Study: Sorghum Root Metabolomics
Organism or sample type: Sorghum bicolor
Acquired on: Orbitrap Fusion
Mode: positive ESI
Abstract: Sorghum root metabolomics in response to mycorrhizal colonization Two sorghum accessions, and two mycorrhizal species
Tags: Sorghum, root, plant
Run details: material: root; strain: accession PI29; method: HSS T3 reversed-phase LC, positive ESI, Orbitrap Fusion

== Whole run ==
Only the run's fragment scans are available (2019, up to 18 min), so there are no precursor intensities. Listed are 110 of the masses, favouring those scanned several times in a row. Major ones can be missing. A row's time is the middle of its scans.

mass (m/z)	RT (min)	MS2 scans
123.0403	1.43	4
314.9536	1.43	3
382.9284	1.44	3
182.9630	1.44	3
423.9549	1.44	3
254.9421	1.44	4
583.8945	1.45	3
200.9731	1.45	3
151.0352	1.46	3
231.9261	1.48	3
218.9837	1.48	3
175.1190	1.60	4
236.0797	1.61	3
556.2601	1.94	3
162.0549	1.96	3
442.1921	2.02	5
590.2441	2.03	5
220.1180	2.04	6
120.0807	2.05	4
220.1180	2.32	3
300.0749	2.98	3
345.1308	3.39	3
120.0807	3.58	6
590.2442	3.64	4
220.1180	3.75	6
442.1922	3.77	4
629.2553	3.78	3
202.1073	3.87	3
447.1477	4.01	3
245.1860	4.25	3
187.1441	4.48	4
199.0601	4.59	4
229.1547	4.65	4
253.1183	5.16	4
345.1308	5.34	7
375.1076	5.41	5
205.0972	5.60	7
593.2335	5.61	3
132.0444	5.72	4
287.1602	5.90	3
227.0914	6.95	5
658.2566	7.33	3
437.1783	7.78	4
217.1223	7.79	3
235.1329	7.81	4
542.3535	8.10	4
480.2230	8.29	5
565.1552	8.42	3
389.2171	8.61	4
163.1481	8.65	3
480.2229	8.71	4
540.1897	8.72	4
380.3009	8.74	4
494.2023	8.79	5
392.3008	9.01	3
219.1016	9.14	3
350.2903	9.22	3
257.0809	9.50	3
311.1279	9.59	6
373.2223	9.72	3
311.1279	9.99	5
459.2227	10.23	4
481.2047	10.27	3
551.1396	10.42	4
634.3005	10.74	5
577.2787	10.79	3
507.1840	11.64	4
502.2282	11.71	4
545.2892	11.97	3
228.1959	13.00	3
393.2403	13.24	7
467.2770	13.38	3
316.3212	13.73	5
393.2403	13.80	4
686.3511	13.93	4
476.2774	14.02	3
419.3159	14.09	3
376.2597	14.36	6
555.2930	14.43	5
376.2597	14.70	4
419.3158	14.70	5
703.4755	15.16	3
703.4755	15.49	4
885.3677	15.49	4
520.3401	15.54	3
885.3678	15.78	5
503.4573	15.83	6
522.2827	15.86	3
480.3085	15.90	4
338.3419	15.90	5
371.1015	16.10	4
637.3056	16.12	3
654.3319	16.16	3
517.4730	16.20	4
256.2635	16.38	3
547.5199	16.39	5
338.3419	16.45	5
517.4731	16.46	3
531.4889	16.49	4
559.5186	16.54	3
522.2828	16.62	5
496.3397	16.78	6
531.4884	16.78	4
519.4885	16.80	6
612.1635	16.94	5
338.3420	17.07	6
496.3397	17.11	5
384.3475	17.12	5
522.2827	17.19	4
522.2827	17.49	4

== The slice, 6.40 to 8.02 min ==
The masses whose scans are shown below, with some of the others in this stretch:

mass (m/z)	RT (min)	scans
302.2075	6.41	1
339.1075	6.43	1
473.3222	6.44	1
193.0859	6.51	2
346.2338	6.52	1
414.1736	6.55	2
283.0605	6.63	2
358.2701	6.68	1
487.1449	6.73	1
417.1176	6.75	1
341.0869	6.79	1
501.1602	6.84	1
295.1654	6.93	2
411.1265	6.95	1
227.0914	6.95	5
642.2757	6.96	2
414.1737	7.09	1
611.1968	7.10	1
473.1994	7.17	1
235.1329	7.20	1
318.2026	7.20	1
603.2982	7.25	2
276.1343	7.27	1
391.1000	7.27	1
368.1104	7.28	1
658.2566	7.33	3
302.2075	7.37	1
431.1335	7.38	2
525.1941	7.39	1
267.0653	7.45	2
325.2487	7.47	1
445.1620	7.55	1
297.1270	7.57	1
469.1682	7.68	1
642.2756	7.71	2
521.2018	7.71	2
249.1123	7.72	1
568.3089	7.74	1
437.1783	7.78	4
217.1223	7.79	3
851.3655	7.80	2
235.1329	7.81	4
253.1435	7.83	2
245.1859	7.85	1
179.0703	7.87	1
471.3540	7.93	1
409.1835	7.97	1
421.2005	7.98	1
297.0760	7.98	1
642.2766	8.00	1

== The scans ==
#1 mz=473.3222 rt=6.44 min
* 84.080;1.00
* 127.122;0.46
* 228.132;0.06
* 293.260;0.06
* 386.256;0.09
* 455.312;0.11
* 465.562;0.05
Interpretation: Formula candidates: C24H45N2O7+, score 0.89. If right, neutral C24H44N2O7, [M+H]+. Assuming C24H45N2O7+: assigned ions: 127.122 C7H15N2+, 84.080 C5H10N+.

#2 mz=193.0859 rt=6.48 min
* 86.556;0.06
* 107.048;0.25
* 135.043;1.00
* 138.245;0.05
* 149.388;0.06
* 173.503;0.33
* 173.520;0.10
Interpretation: Composition C11H13O3+; not identified further. Estimated probability 1.00.
Assigned peaks:
135.043 C8H7O2+ loss of C3H6O
107.048 C7H7O+ loss of C4H6O2
Ranked candidates for C11H12O3 [M+H]+:
Piperonyl acetone, CC(=O)CCc1ccc2c(c1)OCO2, p=16%
2,2-dimethyl-4H-1,3-benzodioxine-6-carbaldehyde, CC1(C)OCc2cc(C=O)ccc2O1, p=4%
something else, p=80%

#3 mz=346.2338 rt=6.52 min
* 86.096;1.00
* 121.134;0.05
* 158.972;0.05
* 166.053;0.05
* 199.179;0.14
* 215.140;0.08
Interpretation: C16H32N3O5+; most likely C16H31N3O5 as [M+H]+. No structure assigned. Estimated probability 0.97. Class: Polypeptides.
Assigned peaks:
199.179 C11H23N2O+ loss of C5H9NO4
86.096 C5H12N+

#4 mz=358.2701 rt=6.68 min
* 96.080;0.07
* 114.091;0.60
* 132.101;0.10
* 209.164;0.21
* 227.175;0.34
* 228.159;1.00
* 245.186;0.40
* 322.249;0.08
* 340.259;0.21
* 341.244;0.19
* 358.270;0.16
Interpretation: Likely 6-[6-(6-aminohexanoylamino)hexanoylamino]hexanoic acid, NCCCCCC(=O)NCCCCCC(=O)NCCCCCC(=O)O (C18H35N3O4, [M+H]+). Estimated probability 0.71.
Assigned peaks:
358.270 C18H36N3O4+ precursor
245.186 C12H25N2O3+ (*NCCCCCC(=O)NCCCCCC(=O)O)
228.159 C12H22NO3+ (*CCCCCC(=O)NCCCCCC(=O)O)
227.175 C12H23N2O2+ (*C(=O)CCCCCNC(=O)CCCCCN)
209.164 C12H21N2O+ loss of C6H15NO3
132.101 C6H14NO2+ (*NCCCCCC(=O)O)
114.091 C6H12NO+ (*C(=O)CCCCCN)
96.080 C6H10N+
Ranked candidates for C18H35N3O4 [M+H]+:
6-[6-(6-aminohexanoylamino)hexanoylamino]hexanoic acid, NCCCCCC(=O)NCCCCCC(=O)NCCCCCC(=O)O, p=71%
something else, p=29%

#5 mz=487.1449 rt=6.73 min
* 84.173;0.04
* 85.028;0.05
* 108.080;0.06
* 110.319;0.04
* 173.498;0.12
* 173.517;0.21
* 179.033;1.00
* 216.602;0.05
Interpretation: Tentative composition C21H27O13+. Estimated probability 0.88.
Assigned peaks:
179.033 C9H7O4+
85.028 C4H5O2+
Ranked candidates for C21H26O13 [M+H]+:
5,7-dihydroxychromone-7-O-rutinoside, CC1OC(OCC2OC(Oc3cc(O)c4c(=O)ccoc4c3)C(O)C(O)C2O)C(O)C(O)C1O, p=35%
CC1OC(OC2C(Oc3cc(O)c4c(=O)ccoc4c3)OC(CO)C(O)C2O)C(O)C(O)C1O, p=4%
something else, p=61%

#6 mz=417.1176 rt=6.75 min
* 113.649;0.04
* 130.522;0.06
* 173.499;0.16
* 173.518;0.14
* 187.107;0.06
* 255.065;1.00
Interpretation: Composition C21H21O9+; not identified further. This scan alone may not settle the call. Estimated probability 0.97.
Assigned peaks:
255.065 C15H11O4+ loss of C6H10O5
Ranked candidates for C21H20O9 [M+H]+:
Daidzin, O=c1c(-c2ccc(O)cc2)coc2cc(OC3OC(CO)C(O)C(O)C3O)ccc12, p=13%
something else, p=87%

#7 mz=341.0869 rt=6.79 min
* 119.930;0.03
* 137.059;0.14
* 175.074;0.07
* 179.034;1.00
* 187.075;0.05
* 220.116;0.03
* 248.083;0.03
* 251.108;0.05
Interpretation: C15H17O9+; most likely C15H16O9 as [M+H]+. No structure assigned. Estimated probability 0.99.
Assigned peaks:
187.075 C12H11O2+ loss of C3H6O7
179.034 C9H7O4+ loss of C6H10O5
175.074 C11H11O2+ loss of C4H6O7
137.059 C8H9O2+

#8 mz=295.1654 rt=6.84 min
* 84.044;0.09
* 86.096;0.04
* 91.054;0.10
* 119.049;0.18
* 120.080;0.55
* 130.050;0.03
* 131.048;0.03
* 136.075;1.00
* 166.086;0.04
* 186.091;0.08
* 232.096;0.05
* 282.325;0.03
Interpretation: [M+H]+ of C15H22N2O4. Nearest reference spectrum H-Tyr-Leu-OH, N(C(=O)C(N)Cc1ccc(O)cc1)C(CC(C)C)C(=O)O; the fit is partial, so an isomer is as likely.
Assigned peaks:
166.086 C9H12NO2+ loss of C6H11NO2
136.075 C8H10NO+ loss of C7H13NO3
120.080 C8H10N+ loss of C7H13NO4
119.049 C8H7O+ loss of C7H16N2O3
91.054 C7H7+
86.096 C5H12N+
84.044 C4H6NO+

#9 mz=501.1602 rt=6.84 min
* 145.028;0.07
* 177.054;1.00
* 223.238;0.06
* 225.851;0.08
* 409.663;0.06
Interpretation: Composition C22H29O13+; not identified further. Estimated probability 0.92.
Assigned peaks:
177.054 C10H9O3+
145.028 C9H5O2+
Ranked candidates:
4-Methylumbelliferyl beta-cellobioside, Cc1cc(=O)oc2cc(OC3OC(CO)C(OC4OC(CO)C(O)C(O)C4O)C(O)C3O)ccc12 as [M+H]+, p=12%
Cc1cc(=O)oc2cc(OC3OC(CO)C(O)C(O)C3OC3OC(CO)C(O)C(O)C3O)ccc12 as [M+H]+, p=7%
Sibiricose A5, COc1cc(C=CC(=O)OC2C(O)C(CO)OC2(CO)OC2OC(CO)C(O)C(O)C2O)ccc1O as [M+H-H2O]+, p=4%
something else, p=77%

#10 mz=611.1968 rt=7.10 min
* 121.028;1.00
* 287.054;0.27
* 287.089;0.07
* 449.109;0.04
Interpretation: Composition C28H35O15+; not identified further. Estimated probability 0.98.
Assigned peaks:
287.089 C16H15O5+
287.054 C15H11O6+
121.028 C7H5O2+

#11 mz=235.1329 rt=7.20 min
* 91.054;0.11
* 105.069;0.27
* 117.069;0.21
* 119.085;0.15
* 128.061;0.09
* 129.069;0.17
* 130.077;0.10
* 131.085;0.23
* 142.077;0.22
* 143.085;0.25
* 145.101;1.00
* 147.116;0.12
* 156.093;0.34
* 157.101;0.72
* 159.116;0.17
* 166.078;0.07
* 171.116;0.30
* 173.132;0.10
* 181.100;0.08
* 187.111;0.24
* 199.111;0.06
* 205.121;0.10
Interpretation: C14H19O3+; most likely C14H18O3 as [M+H]+. No structure assigned. Estimated probability 0.76.
Assigned peaks:
205.121 C13H17O2+ loss of CH2O
199.111 C14H15O+ loss of 2 H2O
187.111 C13H15O+ loss of CH4O2
181.100 C14H13+ loss of 3 H2O
173.132 C13H17+ loss of CH2O3
171.116 C13H15+ loss of CH2O2 + H2O
159.116 C12H15+ loss of C2H4O3
157.101 C12H13+ loss of C2H6O3
156.093 C12H12+•
147.116 C11H15+ loss of C3H4O3
145.101 C11H13+ loss of C3H6O3
143.085 C11H11+ loss of C3H8O3
142.077 C11H10+•
131.085 C10H11+ loss of C4H8O3
129.069 C10H9+ loss of C4H10O3
119.085 C9H11+ loss of C5H8O3
117.069 C9H9+ loss of C5H10O3
105.069 C8H9+ loss of C6H10O3
91.054 C7H7+ loss of C7H12O3
Ranked candidates for C14H18O3 [M+H]+:
Pterosin G, Cc1cc2c(c(C)c1CCO)C(=O)C(CO)C2, p=7%
CC1=CC2CC(C)(C)C(O)C2C2=C1COC2=O, p=4%
something else, p=89%

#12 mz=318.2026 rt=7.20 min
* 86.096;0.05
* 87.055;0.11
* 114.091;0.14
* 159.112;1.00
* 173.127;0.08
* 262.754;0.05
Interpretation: C14H28N3O5+; most likely C14H27N3O5 as [M+H]+. No structure assigned. Estimated probability 0.99.
Assigned peaks:
173.127 C8H17N2O2+ loss of C6H11NO3
159.112 C7H15N2O2+ loss of C7H13NO3
114.091 C6H12NO+
87.055 C3H7N2O+
86.096 C5H12N+
Ranked candidates for C14H27N3O5 [M+H]+:
Ser-Val-Leu, CC(C)CC(NC(=O)C(NC(=O)C(N)CO)C(C)C)C(=O)O, p=9%
Leu-Ser-Val, CC(C)CC(N)C(=O)NC(CO)C(=O)NC(C(=O)O)C(C)C, p=4%
something else, p=87%

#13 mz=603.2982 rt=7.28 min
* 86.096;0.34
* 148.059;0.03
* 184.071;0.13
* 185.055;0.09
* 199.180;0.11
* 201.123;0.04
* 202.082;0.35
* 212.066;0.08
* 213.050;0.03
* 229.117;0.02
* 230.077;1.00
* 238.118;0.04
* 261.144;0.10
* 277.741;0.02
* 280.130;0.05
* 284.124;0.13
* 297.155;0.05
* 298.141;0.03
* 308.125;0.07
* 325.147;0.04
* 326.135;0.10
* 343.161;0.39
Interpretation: C25H43N6O11+; most likely C25H42N6O11 as [M+H]+. No structure assigned. Estimated probability 0.99. Class: Carboxylic acids and derivatives.
Assigned peaks:
343.161 C16H25NO7+•
297.155 C13H21N4O4+
284.124 C14H20O6+•
230.077 C8H12N3O5+
212.066 C8H10N3O4+
202.082 C7H12N3O4+
199.180 C11H23N2O+
185.055 C7H9N2O4+
184.071 C7H10N3O3+
86.096 C5H12N+

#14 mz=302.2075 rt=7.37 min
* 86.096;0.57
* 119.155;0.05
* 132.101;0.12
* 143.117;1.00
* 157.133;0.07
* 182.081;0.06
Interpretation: C14H28N3O4+; most likely C14H27N3O4 as [M+H]+. No structure assigned. Estimated probability 0.96.
Assigned peaks:
157.133 C8H17N2O+ loss of C6H11NO3
143.117 C7H15N2O+ loss of C7H13NO3
132.101 C6H14NO2+ loss of C8H14N2O2
86.096 C5H12N+
Ranked candidates for C14H27N3O4 [M+H]+:
Gly-Ile-Ile, CCC(C)C(NC(=O)C(NC(=O)CN)C(C)CC)C(=O)O, p=17%
Gly-Leu-Ile, CCC(C)C(NC(=O)C(CC(C)C)NC(=O)CN)C(=O)O, p=5%
Gly-Ile-Leu, CCC(C)C(NC(=O)CN)C(=O)NC(CC(C)C)C(=O)O, p=4%
something else, p=74%

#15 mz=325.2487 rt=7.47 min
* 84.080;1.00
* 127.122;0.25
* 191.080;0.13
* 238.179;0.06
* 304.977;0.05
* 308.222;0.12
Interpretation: C18H33N2O3+; most likely C18H32N2O3 as [M+H]+. No structure assigned. Estimated probability 0.78.
Assigned peaks:
238.179 C14H24NO2+ loss of C4H9NO
127.122 C7H15N2+ loss of C11H18O3
84.080 C5H10N+

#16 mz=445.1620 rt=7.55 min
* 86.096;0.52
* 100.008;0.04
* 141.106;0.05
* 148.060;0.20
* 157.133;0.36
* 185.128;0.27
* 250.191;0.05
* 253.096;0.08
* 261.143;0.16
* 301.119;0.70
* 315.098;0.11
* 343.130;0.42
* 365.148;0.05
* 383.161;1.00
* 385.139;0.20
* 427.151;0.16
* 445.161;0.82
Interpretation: Composition C17H30N2NaO8S+; not identified further. Another ion of the same compound would help confirm this.

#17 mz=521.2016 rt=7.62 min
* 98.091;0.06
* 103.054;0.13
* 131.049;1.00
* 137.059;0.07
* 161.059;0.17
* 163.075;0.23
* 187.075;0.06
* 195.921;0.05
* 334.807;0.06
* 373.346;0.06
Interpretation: Composition C26H33O11+; not identified further. Estimated probability 1.00.
Assigned peaks:
187.075 C12H11O2+
163.075 C10H11O2+
161.059 C10H9O2+
137.059 C8H9O2+
131.049 C9H7O+
103.054 C8H7+

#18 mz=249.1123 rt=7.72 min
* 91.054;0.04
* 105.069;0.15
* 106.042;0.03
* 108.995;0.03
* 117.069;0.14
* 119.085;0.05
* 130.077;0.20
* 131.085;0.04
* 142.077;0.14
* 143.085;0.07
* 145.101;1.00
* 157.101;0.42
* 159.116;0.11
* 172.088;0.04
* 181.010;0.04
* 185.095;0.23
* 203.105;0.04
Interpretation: C14H17O4+; most likely C14H16O4 as [M+H]+. No structure assigned. Estimated probability 0.72.
Assigned peaks:
185.095 C13H13O+ loss of CH2O2 + H2O
159.116 C12H15+ loss of C2H2O4
157.101 C12H13+ loss of C2H4O4
145.101 C11H13+ loss of C3H4O4
143.085 C11H11+ loss of C3H6O4
142.077 C11H10+•
131.085 C10H11+ loss of C4H6O4
130.077 C10H10+•
119.085 C9H11+ loss of C5H6O4
117.069 C9H9+ loss of C5H8O4
105.069 C8H9+ loss of C6H8O4
91.054 C7H7+ loss of C7H10O4

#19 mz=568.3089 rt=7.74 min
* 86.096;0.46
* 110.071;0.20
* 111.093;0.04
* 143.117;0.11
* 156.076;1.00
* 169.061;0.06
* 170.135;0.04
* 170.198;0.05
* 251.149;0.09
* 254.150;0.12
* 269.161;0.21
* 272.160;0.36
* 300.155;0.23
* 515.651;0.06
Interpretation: C25H42N7O8+; most likely C25H41N7O8 as [M+H]+. No structure assigned. Estimated probability 0.97. Class: Polypeptides.
Assigned peaks:
269.161 C14H23NO4+•
254.150 C12H20N3O3+
251.149 C12H19N4O2+
169.061 C7H9N2O3+
156.076 C6H10N3O2+
143.117 C7H15N2O+
110.071 C5H8N3+
86.096 C5H12N+

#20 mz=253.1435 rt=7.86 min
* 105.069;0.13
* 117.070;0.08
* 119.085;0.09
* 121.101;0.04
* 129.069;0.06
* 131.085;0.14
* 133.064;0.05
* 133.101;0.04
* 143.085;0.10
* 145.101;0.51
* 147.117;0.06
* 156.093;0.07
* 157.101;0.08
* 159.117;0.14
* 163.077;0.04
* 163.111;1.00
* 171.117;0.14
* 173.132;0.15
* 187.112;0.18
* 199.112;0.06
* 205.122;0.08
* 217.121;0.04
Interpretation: C14H21O4+; most likely C14H20O4 as [M+H]+. No structure assigned. Estimated probability 0.77.
Assigned peaks:
205.122 C13H17O2+ loss of CH4O2
199.112 C14H15O+ loss of 3 H2O
187.112 C13H15O+
173.132 C13H17+ loss of CH4O4
171.117 C13H15+
163.111 C11H15O+ loss of C3H6O3
159.117 C12H15+ loss of C2H6O4
157.101 C12H13+
147.117 C11H15+ loss of C3H6O4
145.101 C11H13+ loss of C3H8O4
143.085 C11H11+
133.101 C10H13+ loss of C4H8O4
133.064 C9H9O+ loss of C5H12O3
131.085 C10H11+ loss of C4H10O4
129.069 C10H9+
119.085 C9H11+ loss of C5H10O4
117.070 C9H9+ loss of C5H12O4
105.069 C8H9+ loss of C6H12O4

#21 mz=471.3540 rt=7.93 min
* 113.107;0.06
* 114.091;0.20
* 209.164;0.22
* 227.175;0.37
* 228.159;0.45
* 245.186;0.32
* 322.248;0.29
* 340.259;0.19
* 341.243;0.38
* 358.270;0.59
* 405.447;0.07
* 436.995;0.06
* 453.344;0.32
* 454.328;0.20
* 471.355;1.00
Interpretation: Likely NCCCCCC(=O)NCCCCCC(=O)NCCCCCC(=O)NCCCCCC(=O)O (C24H46N4O5, [M+H]+). Estimated probability 0.76. Class: Fatty Acyls.
Assigned peaks:
471.355 C24H47N4O5+ precursor
322.248 C18H32N3O2+ loss of C6H15NO3
245.186 C12H25N2O3+ (*NCCCCCC(=O)NCCCCCC(=O)O)
228.159 C12H22NO3+ (*CCCCCC(=O)NCCCCCC(=O)O)
227.175 C12H23N2O2+ (*C(=O)CCCCCNC(=O)CCCCCN)
209.164 C12H21N2O+
114.091 C6H12NO+ (*C(=O)CCCCCN)
113.107 C6H13N2+
Ranked candidates for C24H46N4O5 [M+H]+:
NCCCCCC(=O)NCCCCCC(=O)NCCCCCC(=O)NCCCCCC(=O)O, p=76%
something else, p=24%

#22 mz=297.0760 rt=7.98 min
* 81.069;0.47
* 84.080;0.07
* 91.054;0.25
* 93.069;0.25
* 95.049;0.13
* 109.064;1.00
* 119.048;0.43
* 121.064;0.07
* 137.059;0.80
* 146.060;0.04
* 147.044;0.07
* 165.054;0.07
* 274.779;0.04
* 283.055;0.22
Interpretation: Composition C17H13O5+; not identified further.

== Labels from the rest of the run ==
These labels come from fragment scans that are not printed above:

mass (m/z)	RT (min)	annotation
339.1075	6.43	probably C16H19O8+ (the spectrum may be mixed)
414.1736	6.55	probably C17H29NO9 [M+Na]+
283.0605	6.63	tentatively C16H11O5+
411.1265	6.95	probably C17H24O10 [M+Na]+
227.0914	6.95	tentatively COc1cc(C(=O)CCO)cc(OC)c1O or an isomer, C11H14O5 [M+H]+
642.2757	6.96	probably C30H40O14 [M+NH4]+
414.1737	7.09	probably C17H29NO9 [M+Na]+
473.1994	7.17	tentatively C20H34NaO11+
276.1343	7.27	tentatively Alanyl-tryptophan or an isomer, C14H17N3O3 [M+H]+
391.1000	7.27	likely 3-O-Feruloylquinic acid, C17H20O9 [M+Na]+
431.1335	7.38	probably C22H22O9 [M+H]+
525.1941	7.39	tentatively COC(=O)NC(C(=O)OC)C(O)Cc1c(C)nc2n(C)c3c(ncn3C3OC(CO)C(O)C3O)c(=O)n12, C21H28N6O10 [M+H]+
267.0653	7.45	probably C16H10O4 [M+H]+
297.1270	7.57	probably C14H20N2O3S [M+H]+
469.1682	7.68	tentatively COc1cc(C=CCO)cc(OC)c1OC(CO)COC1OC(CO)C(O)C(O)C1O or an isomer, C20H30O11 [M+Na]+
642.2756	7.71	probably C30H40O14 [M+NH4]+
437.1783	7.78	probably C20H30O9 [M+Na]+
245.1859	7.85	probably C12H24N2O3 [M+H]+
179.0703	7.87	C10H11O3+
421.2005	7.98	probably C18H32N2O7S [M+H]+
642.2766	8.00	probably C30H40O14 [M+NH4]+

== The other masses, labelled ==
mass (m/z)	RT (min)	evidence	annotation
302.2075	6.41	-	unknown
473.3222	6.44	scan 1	unknown
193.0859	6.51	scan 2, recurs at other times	C11H13O3+ (perhaps background, or a peak's tail)
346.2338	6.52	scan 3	probably C16H31N3O5 [M+H]+
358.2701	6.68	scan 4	likely 6-[6-(6-aminohexanoylamino)hexanoylamino]hexanoic acid, C18H35N3O4 [M+H]+, usually a lab contaminant
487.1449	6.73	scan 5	tentatively C21H27O13+
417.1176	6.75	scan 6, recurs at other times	probably C21H21O9+ (perhaps background, or a peak's tail)
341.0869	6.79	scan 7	probably C15H16O9 [M+H]+
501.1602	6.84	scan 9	C22H29O13+
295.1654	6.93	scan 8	tentatively H-Tyr-Leu-OH or an isomer, C15H22N2O4 [M+H]+
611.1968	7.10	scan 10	C28H35O15+
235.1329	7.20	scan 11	probably C14H18O3 [M+H]+
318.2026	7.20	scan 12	probably C14H27N3O5 [M+H]+
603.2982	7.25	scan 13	probably C25H42N6O11 [M+H]+
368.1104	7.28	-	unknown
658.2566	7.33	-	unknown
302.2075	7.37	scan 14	probably C14H27N3O4 [M+H]+
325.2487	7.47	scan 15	probably C18H32N2O3 [M+H]+
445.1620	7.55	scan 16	probably C17H30N2NaO8S+
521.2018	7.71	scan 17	C26H33O11+
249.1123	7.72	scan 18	probably C14H16O4 [M+H]+
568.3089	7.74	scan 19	probably C25H41N7O8 [M+H]+
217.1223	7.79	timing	probably [M+H-2H2O]+ of the molecule that gives 253.1435 (C14H20O4)
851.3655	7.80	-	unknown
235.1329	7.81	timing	probably [M+H-H2O]+ of the molecule that gives 253.1435 (C14H20O4)
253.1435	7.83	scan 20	probably C14H20O4 [M+H]+
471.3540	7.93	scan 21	likely NCCCCCC(=O)NCCCCCC(=O)NCCCCCC(=O)NCCCCCC(=O)O, C24H46N4O5 [M+H]+, usually a lab contaminant
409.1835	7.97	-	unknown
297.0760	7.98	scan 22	probably C17H13O5+

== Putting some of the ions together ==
- At 7.83 min, 3 masses probably come from one molecule, C14H20O4: 253.1435 [M+H]+, 235.1329 [M+H-H2O]+ and 217.1223 [M+H-2H2O]+.